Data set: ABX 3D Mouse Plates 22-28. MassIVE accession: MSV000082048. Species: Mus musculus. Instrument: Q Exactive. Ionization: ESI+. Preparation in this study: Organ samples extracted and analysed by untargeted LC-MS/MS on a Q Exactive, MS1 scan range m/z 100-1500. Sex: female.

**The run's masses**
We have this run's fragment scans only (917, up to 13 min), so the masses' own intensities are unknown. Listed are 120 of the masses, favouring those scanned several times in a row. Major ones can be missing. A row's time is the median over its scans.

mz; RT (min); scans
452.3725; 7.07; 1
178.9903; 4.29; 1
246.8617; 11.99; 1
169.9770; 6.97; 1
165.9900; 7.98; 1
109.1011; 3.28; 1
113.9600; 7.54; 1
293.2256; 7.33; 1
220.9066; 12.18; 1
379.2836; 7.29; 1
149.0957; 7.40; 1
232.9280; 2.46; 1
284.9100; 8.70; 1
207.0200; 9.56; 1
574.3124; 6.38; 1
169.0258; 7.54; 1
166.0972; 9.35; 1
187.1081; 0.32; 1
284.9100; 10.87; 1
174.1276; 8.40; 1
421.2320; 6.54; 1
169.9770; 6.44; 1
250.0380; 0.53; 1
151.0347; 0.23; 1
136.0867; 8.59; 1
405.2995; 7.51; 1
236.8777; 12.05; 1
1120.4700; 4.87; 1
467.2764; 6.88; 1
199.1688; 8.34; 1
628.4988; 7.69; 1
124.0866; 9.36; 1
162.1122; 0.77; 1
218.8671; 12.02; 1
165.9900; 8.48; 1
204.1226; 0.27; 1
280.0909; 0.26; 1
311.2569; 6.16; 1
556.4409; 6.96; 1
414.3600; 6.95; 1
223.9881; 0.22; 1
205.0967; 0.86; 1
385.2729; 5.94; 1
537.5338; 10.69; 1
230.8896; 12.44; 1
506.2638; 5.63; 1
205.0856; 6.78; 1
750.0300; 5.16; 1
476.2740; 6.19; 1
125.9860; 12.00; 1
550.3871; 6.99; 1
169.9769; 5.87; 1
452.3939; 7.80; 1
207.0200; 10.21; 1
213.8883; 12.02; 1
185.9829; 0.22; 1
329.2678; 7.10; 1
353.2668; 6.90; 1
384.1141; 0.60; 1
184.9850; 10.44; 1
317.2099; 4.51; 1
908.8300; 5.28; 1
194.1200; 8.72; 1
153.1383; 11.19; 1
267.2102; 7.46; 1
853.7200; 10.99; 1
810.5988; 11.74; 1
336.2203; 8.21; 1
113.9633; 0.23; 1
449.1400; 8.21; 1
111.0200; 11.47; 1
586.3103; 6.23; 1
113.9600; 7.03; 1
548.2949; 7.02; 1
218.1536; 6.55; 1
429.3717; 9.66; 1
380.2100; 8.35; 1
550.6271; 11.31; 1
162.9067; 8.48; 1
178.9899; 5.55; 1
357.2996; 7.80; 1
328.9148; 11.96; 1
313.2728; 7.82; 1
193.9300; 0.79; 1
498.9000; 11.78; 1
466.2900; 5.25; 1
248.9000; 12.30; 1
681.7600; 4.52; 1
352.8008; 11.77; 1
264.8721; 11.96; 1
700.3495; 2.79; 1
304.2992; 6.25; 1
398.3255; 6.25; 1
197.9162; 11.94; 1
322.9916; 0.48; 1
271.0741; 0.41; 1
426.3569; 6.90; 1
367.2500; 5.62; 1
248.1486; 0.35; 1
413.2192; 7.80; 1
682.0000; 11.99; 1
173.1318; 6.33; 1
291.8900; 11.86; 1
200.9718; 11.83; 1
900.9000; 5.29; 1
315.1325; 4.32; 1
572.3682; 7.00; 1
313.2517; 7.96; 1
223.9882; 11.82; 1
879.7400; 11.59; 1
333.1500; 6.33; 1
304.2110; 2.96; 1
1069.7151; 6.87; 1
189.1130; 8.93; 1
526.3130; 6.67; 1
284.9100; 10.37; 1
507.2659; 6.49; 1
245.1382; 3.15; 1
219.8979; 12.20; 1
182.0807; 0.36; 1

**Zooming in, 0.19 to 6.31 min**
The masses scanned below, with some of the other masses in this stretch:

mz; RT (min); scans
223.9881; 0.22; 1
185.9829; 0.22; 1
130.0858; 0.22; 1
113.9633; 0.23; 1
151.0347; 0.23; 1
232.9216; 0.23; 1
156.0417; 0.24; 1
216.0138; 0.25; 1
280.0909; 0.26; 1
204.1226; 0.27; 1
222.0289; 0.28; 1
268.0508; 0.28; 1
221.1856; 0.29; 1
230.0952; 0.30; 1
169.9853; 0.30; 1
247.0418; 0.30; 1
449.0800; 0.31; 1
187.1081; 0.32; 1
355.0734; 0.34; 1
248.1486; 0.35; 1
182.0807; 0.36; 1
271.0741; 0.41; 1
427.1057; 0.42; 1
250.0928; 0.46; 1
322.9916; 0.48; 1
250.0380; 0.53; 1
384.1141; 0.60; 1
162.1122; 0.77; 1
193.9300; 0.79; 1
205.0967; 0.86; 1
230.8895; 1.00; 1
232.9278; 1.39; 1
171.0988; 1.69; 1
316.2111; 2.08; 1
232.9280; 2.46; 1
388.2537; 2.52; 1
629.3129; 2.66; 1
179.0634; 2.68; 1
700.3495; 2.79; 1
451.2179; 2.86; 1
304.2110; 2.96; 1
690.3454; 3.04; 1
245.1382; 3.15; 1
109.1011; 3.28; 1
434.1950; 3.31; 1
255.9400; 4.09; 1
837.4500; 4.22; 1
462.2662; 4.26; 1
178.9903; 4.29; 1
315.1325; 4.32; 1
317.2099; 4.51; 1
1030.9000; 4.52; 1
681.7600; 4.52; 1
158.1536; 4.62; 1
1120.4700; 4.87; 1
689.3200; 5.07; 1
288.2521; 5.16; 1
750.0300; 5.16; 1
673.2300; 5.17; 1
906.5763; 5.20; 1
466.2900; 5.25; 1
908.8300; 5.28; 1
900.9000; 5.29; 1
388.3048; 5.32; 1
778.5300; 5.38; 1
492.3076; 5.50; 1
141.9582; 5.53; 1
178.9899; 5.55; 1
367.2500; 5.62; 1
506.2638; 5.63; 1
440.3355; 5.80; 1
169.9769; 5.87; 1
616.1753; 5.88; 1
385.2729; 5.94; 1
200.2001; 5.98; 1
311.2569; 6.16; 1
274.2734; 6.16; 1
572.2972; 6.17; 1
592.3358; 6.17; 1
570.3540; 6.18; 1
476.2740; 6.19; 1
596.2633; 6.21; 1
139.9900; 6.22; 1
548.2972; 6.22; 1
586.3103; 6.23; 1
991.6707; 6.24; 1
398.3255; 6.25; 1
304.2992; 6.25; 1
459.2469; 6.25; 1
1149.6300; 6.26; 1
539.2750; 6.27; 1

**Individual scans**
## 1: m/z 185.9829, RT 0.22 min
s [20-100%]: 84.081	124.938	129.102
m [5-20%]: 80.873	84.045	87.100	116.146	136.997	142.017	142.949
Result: Likely inorganic or metal-containing ion. A better scan would help confirm this. (p = 0.78)

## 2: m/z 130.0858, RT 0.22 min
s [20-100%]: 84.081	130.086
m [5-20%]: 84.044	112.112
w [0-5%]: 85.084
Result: Tentatively Pipecolic acid, O=C(O)C1CCCCN1 (C6H11NO2, [M+H]+). (p = 0.69). Likely class: Carboxylic acids and derivatives.
Chance of each structure for C6H11NO2 [M+H]+: 69% Pipecolic acid, O=C(O)C1CCCCN1 | 31% something else
Fragment ions: m/z 130.086 precursor | m/z 84.081 C5H10N+ (CH2O2 lost) | m/z 84.044 C4H6NO+ (C2H6O lost)

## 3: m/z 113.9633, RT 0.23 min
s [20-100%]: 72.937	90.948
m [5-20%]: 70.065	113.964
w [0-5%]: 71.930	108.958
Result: Likely iron adduct ion: FeC2H4NO+. (p = 0.97)

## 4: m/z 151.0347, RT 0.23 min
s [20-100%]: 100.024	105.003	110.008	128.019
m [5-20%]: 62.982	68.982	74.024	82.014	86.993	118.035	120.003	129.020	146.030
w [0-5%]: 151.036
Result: Likely magnesium adduct ion: MgC5H7N2O2+. A better scan would help confirm this. (p = 0.77)

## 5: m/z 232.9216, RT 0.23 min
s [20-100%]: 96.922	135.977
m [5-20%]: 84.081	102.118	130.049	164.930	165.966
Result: Likely inorganic or metal-containing ion. A better scan would help confirm this. (p = 0.77)

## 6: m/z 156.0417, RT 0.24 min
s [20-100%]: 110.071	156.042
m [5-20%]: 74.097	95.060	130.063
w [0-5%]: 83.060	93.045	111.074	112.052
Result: Likely inorganic or metal-containing ion. A better scan would help confirm this. (p = 0.78)

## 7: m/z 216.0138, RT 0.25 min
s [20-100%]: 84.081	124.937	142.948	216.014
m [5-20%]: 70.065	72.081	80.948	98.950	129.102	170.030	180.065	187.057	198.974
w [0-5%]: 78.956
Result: No formula scored well. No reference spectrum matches.

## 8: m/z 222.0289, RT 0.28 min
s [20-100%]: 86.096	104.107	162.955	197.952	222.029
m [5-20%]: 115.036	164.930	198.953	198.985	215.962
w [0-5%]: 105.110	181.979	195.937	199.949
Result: Tentatively Phosphocholine, C[N+](C)(C)CCOP(=O)([O-])O (C5H14NO4P, [M+K]+). (p = 0.62). Likely class: Organic phosphoric acids and derivatives.
Chance of each structure for C5H14NO4P [M+K]+: 62% Phosphocholine, C[N+](C)(C)CCOP(=O)([O-])O | 38% something else
Fragment ions: m/z 222.029 precursor | m/z 162.955 C2H5KO4P+ (C3H9N lost) | m/z 104.107 C5H14NO+ (KO3P lost) | m/z 86.096 C5H12N+ (H2KO4P lost)

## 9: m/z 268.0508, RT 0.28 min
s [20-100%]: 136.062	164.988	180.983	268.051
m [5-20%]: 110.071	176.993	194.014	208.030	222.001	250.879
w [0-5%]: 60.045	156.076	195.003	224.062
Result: The ion is C9H15KN3O2S+. This ion alone may not settle the call.

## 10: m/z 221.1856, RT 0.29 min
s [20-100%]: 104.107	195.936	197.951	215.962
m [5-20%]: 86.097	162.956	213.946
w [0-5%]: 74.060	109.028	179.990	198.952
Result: Small ions: 104.107 C5H14NO+, 86.097 C5H12N+. No formula scored well. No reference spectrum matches.

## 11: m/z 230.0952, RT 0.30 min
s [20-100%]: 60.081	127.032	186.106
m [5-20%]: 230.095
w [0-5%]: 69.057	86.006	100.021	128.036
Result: Ergothioneine, C9H15N3O2S, [M+H]+, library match (level 2). SMILES C[N+](C)(C)C(Cc1c[nH]c(=S)[nH]1)C(=O)[O-].
Fragment ions: m/z 230.095 precursor | m/z 186.106 C8H16N3S+ (CO2 lost) | m/z 127.032 C5H7N2S+ (C4H9NO2 lost) | m/z 100.021 C4H6NS+ (C5H10N2O2 lost) | m/z 86.006 C3H4NS+ (C6H12N2O2 lost) | m/z 60.081 C3H10N+ protonated trimethylamine

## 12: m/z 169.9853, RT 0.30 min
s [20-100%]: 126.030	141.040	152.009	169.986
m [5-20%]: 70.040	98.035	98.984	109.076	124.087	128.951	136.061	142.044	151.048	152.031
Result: Likely inorganic or metal-containing ion. A better scan would help confirm this. (p = 0.78)

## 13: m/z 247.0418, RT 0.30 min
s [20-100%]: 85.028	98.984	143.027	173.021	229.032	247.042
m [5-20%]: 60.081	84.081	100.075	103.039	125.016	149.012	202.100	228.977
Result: Neutral losses: H2O to 229.032. Small ions: 103.039 C4H7O3+, 85.028 C4H5O2+. No formula scored well. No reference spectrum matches.

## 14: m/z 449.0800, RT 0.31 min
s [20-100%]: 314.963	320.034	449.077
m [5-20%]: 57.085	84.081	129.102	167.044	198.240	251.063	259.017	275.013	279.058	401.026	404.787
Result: Small ions: 129.102 C6H13N2O+, 84.081 C5H10N+. No formula scored well. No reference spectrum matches.

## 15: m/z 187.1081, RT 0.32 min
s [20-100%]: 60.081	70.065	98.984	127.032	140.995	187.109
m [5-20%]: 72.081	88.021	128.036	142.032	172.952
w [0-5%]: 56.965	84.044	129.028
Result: Tentative composition C8H15N2O3+. A better scan would help confirm this. Much of the strong signal is not assigned to this ion.

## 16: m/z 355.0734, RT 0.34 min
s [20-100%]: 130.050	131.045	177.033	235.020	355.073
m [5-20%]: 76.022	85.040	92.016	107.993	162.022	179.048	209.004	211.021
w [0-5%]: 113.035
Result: Likely Cys-Gly disulfide, NC(CSSCC(N)C(=O)NCC(=O)O)C(=O)NCC(=O)O or a close isomer (C10H18N4O6S2, [M+H]+). (p = 0.74).
Fragment ions: m/z 355.073 precursor | m/z 235.020 C7H11N2O3S2+ (C3H8N2O3 lost) | m/z 211.021 C5H11N2O3S2+ (C5H8N2O3 lost) | m/z 209.004 C5H9N2O3S2+ (C5H10N2O3 lost) | m/z 179.048 C5H11N2O3S+ (C5H8N2O3S lost) | m/z 177.033 C5H9N2O3S+ (C5H10N2O3S lost) | m/z 162.022 C5H8NO3S+ (C5H11N3O3S lost) | m/z 131.045 C4H7N2O3+ | m/z 130.050 C5H8NO3+ | m/z 113.035 C4H5N2O2+ | m/z 92.016 C2H6NOS+ | m/z 85.040 C3H5N2O+ | m/z 76.022 C2H6NS+

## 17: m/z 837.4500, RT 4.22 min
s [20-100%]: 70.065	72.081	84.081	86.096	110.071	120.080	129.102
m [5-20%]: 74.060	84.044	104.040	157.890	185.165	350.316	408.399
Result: Small ions: 129.102 C6H13N2O+, 120.080 C8H10N+, 110.071 C5H8N3+, 86.096 C5H12N+, 84.081 C5H10N+, 84.044 C4H6NO+, 74.060 C3H8NO+, 72.081 C4H10N+, 70.065 C4H8N+. No formula scored well. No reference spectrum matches.

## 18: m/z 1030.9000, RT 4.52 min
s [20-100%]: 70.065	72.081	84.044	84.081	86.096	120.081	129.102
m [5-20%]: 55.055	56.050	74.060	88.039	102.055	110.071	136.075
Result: Small ions: 136.075 C8H10NO+, 129.102 C6H13N2O+, 120.081 C8H10N+, 110.071 C5H8N3+, 102.055 C4H8NO2+, 88.039 C3H6NO2+, 86.096 C5H12N+, 84.081 C5H10N+, 84.044 C4H6NO+, 74.060 C3H8NO+, 72.081 C4H10N+, 70.065 C4H8N+, 56.050 C3H6N+, 55.055 C4H7+. No formula scored well. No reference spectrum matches.

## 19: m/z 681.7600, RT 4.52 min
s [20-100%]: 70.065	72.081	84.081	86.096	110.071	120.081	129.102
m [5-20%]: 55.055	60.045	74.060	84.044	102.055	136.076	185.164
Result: Small ions: 136.076 C8H10NO+, 129.102 C6H13N2O+, 120.081 C8H10N+, 110.071 C5H8N3+, 102.055 C4H8NO2+, 86.096 C5H12N+, 84.081 C5H10N+, 84.044 C4H6NO+, 74.060 C3H8NO+, 72.081 C4H10N+, 70.065 C4H8N+, 60.045 C2H6NO+, 55.055 C4H7+. No formula scored well. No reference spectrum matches.

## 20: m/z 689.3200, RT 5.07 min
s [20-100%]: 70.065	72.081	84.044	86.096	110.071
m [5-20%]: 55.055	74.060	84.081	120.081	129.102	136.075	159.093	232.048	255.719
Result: Small ions: 136.075 C8H10NO+, 129.102 C6H13N2O+, 120.081 C8H10N+, 110.071 C5H8N3+, 86.096 C5H12N+, 84.081 C5H10N+, 84.044 C4H6NO+, 74.060 C3H8NO+, 72.081 C4H10N+, 70.065 C4H8N+, 55.055 C4H7+. Candidate ion formulas, none certain: C25H49N6O16+, score 0.14. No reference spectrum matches.

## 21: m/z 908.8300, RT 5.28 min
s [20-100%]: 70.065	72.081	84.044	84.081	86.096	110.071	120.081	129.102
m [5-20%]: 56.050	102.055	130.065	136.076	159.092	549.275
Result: Small ions: 136.076 C8H10NO+, 130.065 C9H8N+, 129.102 C6H13N2O+, 120.081 C8H10N+, 110.071 C5H8N3+, 102.055 C4H8NO2+, 86.096 C5H12N+, 84.081 C5H10N+, 84.044 C4H6NO+, 72.081 C4H10N+, 70.065 C4H8N+, 56.050 C3H6N+. No formula scored well. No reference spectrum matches.

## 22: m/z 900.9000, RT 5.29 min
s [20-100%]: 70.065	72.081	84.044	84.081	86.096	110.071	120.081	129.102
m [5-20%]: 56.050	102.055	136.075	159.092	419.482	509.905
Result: Small ions: 159.092 C10H11N2+, 129.102 C6H13N2O+, 120.081 C8H10N+, 110.071 C5H8N3+, 102.055 C4H8NO2+, 86.096 C5H12N+, 84.081 C5H10N+, 84.044 C4H6NO+, 72.081 C4H10N+, 70.065 C4H8N+. No formula scored well. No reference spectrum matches.

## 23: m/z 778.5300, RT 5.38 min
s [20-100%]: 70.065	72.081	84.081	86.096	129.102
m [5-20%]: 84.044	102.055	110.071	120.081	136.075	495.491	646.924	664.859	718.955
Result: Small ions: 136.075 C8H10NO+, 129.102 C6H13N2O+, 120.081 C8H10N+, 110.071 C5H8N3+, 102.055 C4H8NO2+, 86.096 C5H12N+, 84.081 C5H10N+, 84.044 C4H6NO+, 72.081 C4H10N+, 70.065 C4H8N+. No formula scored well. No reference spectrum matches.

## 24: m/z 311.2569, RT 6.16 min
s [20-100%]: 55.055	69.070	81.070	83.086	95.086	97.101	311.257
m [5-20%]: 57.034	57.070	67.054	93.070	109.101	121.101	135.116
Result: A weak lead: MG 16:1, C19H36O4, [M+H-H2O]+. (p = 0.53).
Fragment ions: m/z 311.257 precursor | m/z 135.116 C10H15+ (C9H20O3 lost) | m/z 121.101 C9H13+ (C10H22O3 lost) | m/z 109.101 C8H13+ | m/z 97.101 C7H13+ | m/z 95.086 C7H11+ | m/z 93.070 C7H9+ | m/z 83.086 C6H11+ | m/z 81.070 C6H9+ | m/z 69.070 C5H9+ | m/z 67.054 C5H7+ | m/z 57.070 C4H9+ | m/z 57.034 C3H5O+ | m/z 55.055 C4H7+

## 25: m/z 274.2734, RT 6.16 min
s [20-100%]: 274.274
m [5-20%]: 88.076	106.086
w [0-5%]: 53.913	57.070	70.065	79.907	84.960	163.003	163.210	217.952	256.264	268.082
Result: [M+H]+ of C16H35NO2; a weak lead is Lauryldiethanolamine, CCCCCCCCCCCCN(CCO)CCO or something close to it. (p = 0.56).
Chance of each structure: 34% Lauryldiethanolamine, CCCCCCCCCCCCN(CCO)CCO as [M+H]+ | 27% Palmitic acid, CCCCCCCCCCCCCCCC(=O)O as [M+NH4]+ | 39% something else
Fragment ions: m/z 274.274 precursor | m/z 256.264 C16H34NO+ (H2O lost) | m/z 106.086 C4H12NO2+ (C12H24 lost) | m/z 88.076 C4H10NO+ (C12H26O lost) | m/z 70.065 C4H8N+ | m/z 57.070 C4H9+

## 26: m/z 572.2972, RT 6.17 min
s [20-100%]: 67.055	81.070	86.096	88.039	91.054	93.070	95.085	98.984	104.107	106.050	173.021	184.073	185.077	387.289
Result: A weak lead: LPS 22:5, C28H46NO9P, [M+H]+. (p = 0.65).
Fragment ions: m/z 387.289 C25H39O3+ (C3H8NO6P lost) | m/z 184.073 C5H15NO4P+ | m/z 173.021 C3H10O6P+ | m/z 106.050 C3H8NO3+ | m/z 104.107 C5H14NO+ | m/z 98.984 H4O4P+ | m/z 95.085 C7H11+ | m/z 93.070 C7H9+ | m/z 91.054 C7H7+ | m/z 88.039 C3H6NO2+ | m/z 86.096 C5H12N+ | m/z 81.070 C6H9+ | m/z 67.055 C5H7+

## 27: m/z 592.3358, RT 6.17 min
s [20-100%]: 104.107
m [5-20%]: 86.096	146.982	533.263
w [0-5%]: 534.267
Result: Likely the lipid LPC 22:5 (C30H52NO7P, [M+Na]+). (p = 0.90).
Fragment ions: m/z 533.263 C27H43NaO7P+ (C3H9N lost) | m/z 146.982 C2H5NaO4P+ | m/z 104.107 C5H14NO+ | m/z 86.096 C5H12N+

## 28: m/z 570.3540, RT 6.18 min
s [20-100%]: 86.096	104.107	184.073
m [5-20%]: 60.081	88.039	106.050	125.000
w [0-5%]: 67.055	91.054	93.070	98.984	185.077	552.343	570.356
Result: Appears at about the same time as scan 27, and the two masses fit one molecule, C30H52NO7P, as [M+Na]+ there and [M+H]+ here. Fragments are those of a lysophosphatidylcholine. Mass fits LPC 22:5, C30H52NO7P, as [M+H]+.
Fragment ions: m/z 570.356 precursor | m/z 184.073 C5H15NO4P+ | m/z 125.000 C2H6O4P+ | m/z 106.050 C3H8NO3+ | m/z 104.107 C5H14NO+ | m/z 88.039 C3H6NO2+ | m/z 86.096 C5H12N+ | m/z 60.081 C3H10N+

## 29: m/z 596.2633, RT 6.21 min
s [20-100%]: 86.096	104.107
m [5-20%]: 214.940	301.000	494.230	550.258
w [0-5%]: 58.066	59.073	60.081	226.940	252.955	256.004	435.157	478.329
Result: Neutral losses: CH2O2 to 550.258. Small ions: 104.107 C5H14NO+, 86.096 C5H12N+. No formula scored well. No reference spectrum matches.

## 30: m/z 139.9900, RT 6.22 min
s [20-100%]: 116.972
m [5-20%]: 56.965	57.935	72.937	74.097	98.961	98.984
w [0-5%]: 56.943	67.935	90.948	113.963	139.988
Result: Likely inorganic or metal-containing ion. (p = 0.80)

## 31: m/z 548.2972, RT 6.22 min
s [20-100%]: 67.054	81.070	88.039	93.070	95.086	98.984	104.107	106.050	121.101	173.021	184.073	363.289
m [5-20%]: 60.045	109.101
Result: A weak lead: LPS 20:3, C26H46NO9P, [M+H]+. (p = 0.53).
Fragment ions: m/z 363.289 C23H39O3+ (C3H8NO6P lost) | m/z 184.073 C5H15NO4P+ | m/z 173.021 C3H10O6P+ | m/z 121.101 C9H13+ | m/z 109.101 C8H13+ | m/z 106.050 C3H8NO3+ | m/z 104.107 C5H14NO+ | m/z 98.984 H4O4P+ | m/z 95.086 C7H11+ | m/z 93.070 C7H9+ | m/z 88.039 C3H6NO2+ | m/z 81.070 C6H9+ | m/z 67.054 C5H7+ | m/z 60.045 C2H6NO+

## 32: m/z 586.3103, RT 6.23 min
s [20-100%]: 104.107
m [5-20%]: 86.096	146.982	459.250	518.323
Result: Small ions: 104.107 C5H14NO+, 86.096 C5H12N+. Candidate ion formulas, none certain: C31H44N3O8+, score 0.10. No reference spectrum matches.

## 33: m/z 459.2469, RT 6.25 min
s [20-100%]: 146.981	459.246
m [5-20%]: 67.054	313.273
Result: The ion is C21H41NaO7P+. A better scan would help confirm this. (p = 0.94).
Fragment ions: m/z 459.246 precursor | m/z 313.273 C19H37O3+ (C2H4NaO4P lost) | m/z 146.981 C2H5NaO4P+ | m/z 67.054 C5H7+

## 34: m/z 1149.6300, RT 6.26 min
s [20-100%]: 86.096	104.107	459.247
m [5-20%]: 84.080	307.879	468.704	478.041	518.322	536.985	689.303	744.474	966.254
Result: Small ions: 104.107 C5H14NO+, 86.096 C5H12N+, 84.080 C5H10N+. No formula scored well. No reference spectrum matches.

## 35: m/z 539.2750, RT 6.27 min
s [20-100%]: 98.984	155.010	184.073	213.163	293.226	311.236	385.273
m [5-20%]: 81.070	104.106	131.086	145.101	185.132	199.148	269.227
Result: Tentative composition C28H44O8P+. This ion alone may not settle the call. (p = 0.54).
Fragment ions: m/z 385.273 C25H37O3+ (C3H7O5P lost) | m/z 311.236 C22H31O+ | m/z 293.226 C22H29+ | m/z 269.227 C20H29+ | m/z 213.163 C16H21+ | m/z 199.148 C15H19+ | m/z 185.132 C14H17+ | m/z 155.010 C3H8O5P+ | m/z 145.101 C11H13+ | m/z 131.086 C10H11+ | m/z 98.984 H4O4P+ | m/z 81.070 C6H9+

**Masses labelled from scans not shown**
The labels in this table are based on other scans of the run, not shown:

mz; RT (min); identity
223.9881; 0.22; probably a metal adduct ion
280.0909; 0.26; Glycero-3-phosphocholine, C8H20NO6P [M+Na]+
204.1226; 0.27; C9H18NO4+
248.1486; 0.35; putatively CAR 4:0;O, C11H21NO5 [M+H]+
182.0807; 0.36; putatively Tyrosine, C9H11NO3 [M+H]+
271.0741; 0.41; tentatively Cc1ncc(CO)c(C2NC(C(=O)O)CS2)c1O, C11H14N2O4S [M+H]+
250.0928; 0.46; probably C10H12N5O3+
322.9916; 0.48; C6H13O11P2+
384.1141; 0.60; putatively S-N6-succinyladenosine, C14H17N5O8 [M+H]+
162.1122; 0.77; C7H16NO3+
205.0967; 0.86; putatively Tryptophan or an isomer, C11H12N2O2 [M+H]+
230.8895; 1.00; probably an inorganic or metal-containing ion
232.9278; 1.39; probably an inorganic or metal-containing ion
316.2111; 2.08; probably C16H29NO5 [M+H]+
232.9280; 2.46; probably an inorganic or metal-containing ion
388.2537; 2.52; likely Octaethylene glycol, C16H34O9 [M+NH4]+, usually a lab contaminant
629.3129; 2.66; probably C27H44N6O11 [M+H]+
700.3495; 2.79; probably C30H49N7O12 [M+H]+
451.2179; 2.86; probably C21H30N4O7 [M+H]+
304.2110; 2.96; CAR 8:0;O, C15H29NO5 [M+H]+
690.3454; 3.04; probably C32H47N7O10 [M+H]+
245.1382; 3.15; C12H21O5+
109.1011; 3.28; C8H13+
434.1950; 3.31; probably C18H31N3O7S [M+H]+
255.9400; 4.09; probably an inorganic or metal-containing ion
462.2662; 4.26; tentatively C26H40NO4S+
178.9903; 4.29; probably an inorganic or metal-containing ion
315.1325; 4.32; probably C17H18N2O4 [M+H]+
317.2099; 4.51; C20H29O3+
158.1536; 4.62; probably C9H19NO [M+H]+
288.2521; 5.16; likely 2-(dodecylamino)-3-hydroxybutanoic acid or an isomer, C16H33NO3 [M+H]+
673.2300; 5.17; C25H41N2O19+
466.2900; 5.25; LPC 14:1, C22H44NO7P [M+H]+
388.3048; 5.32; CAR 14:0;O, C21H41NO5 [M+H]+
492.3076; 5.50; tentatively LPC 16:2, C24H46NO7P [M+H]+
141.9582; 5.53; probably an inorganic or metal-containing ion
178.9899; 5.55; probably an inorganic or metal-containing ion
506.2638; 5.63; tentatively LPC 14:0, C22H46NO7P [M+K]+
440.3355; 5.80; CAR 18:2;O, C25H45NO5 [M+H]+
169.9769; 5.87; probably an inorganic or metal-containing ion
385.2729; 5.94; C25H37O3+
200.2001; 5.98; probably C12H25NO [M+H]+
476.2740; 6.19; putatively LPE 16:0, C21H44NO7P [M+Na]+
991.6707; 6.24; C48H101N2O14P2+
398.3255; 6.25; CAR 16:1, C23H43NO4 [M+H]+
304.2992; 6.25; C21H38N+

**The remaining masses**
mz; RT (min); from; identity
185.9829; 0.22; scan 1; probably an inorganic or metal-containing ion
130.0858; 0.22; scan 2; tentatively Pipecolic acid, C6H11NO2 [M+H]+
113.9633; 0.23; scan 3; probably an iron adduct ion
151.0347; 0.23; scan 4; probably a magnesium adduct ion
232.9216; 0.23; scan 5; probably an inorganic or metal-containing ion
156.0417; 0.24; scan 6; probably an inorganic or metal-containing ion
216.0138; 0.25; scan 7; no label
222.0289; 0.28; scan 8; tentatively Phosphocholine, C5H14NO4P [M+K]+
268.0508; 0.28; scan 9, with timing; probably [M+K]+ of the molecule that gives 230.0952 (putatively Ergothioneine)
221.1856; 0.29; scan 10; no label
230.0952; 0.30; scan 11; putatively Ergothioneine, C9H15N3O2S [M+H]+
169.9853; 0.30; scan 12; probably an inorganic or metal-containing ion
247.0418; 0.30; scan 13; no label
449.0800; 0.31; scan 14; no label
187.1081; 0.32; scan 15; tentatively C8H15N2O3+ (the spectrum may be mixed)
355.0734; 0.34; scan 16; likely Cys-Gly disulfide or an isomer, C10H18N4O6S2 [M+H]+
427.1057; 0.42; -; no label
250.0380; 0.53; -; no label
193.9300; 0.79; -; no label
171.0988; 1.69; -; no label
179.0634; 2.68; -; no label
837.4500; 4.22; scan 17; no label
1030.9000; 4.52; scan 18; no label
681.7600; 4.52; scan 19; no label
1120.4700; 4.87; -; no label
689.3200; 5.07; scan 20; no label
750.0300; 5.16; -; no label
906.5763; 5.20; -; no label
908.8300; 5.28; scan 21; no label
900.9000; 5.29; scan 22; no label
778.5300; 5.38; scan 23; no label
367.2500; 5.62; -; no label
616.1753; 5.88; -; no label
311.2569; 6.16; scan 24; tentatively MG 16:1, C19H36O4 [M+H-H2O]+
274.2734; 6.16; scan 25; tentatively Lauryldiethanolamine or an isomer, C16H35NO2 [M+H]+, usually a lab contaminant
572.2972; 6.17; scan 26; tentatively LPS 22:5, C28H46NO9P [M+H]+
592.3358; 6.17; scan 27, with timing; probably [M+Na]+ of the molecule that gives 570.3540 (LPC 22:5)
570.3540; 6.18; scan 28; LPC 22:5, C30H52NO7P [M+H]+
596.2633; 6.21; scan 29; no label
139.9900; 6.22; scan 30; probably an inorganic or metal-containing ion
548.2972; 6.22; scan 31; tentatively LPS 20:3, C26H46NO9P [M+H]+
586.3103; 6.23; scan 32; no label
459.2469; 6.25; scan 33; probably C21H41NaO7P+
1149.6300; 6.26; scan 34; no label
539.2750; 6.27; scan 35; tentatively C28H44O8P+

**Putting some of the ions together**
- At 0.30 min, 2 masses probably come from one molecule, putatively Ergothioneine (C9H15N3O2S): 230.0952 [M+H]+ and 268.0508 [M+K]+.
- At 6.18 min, 2 masses probably come from one molecule, LPC 22:5 (C30H52NO7P): 570.3540 [M+H]+ and 592.3358 [M+Na]+.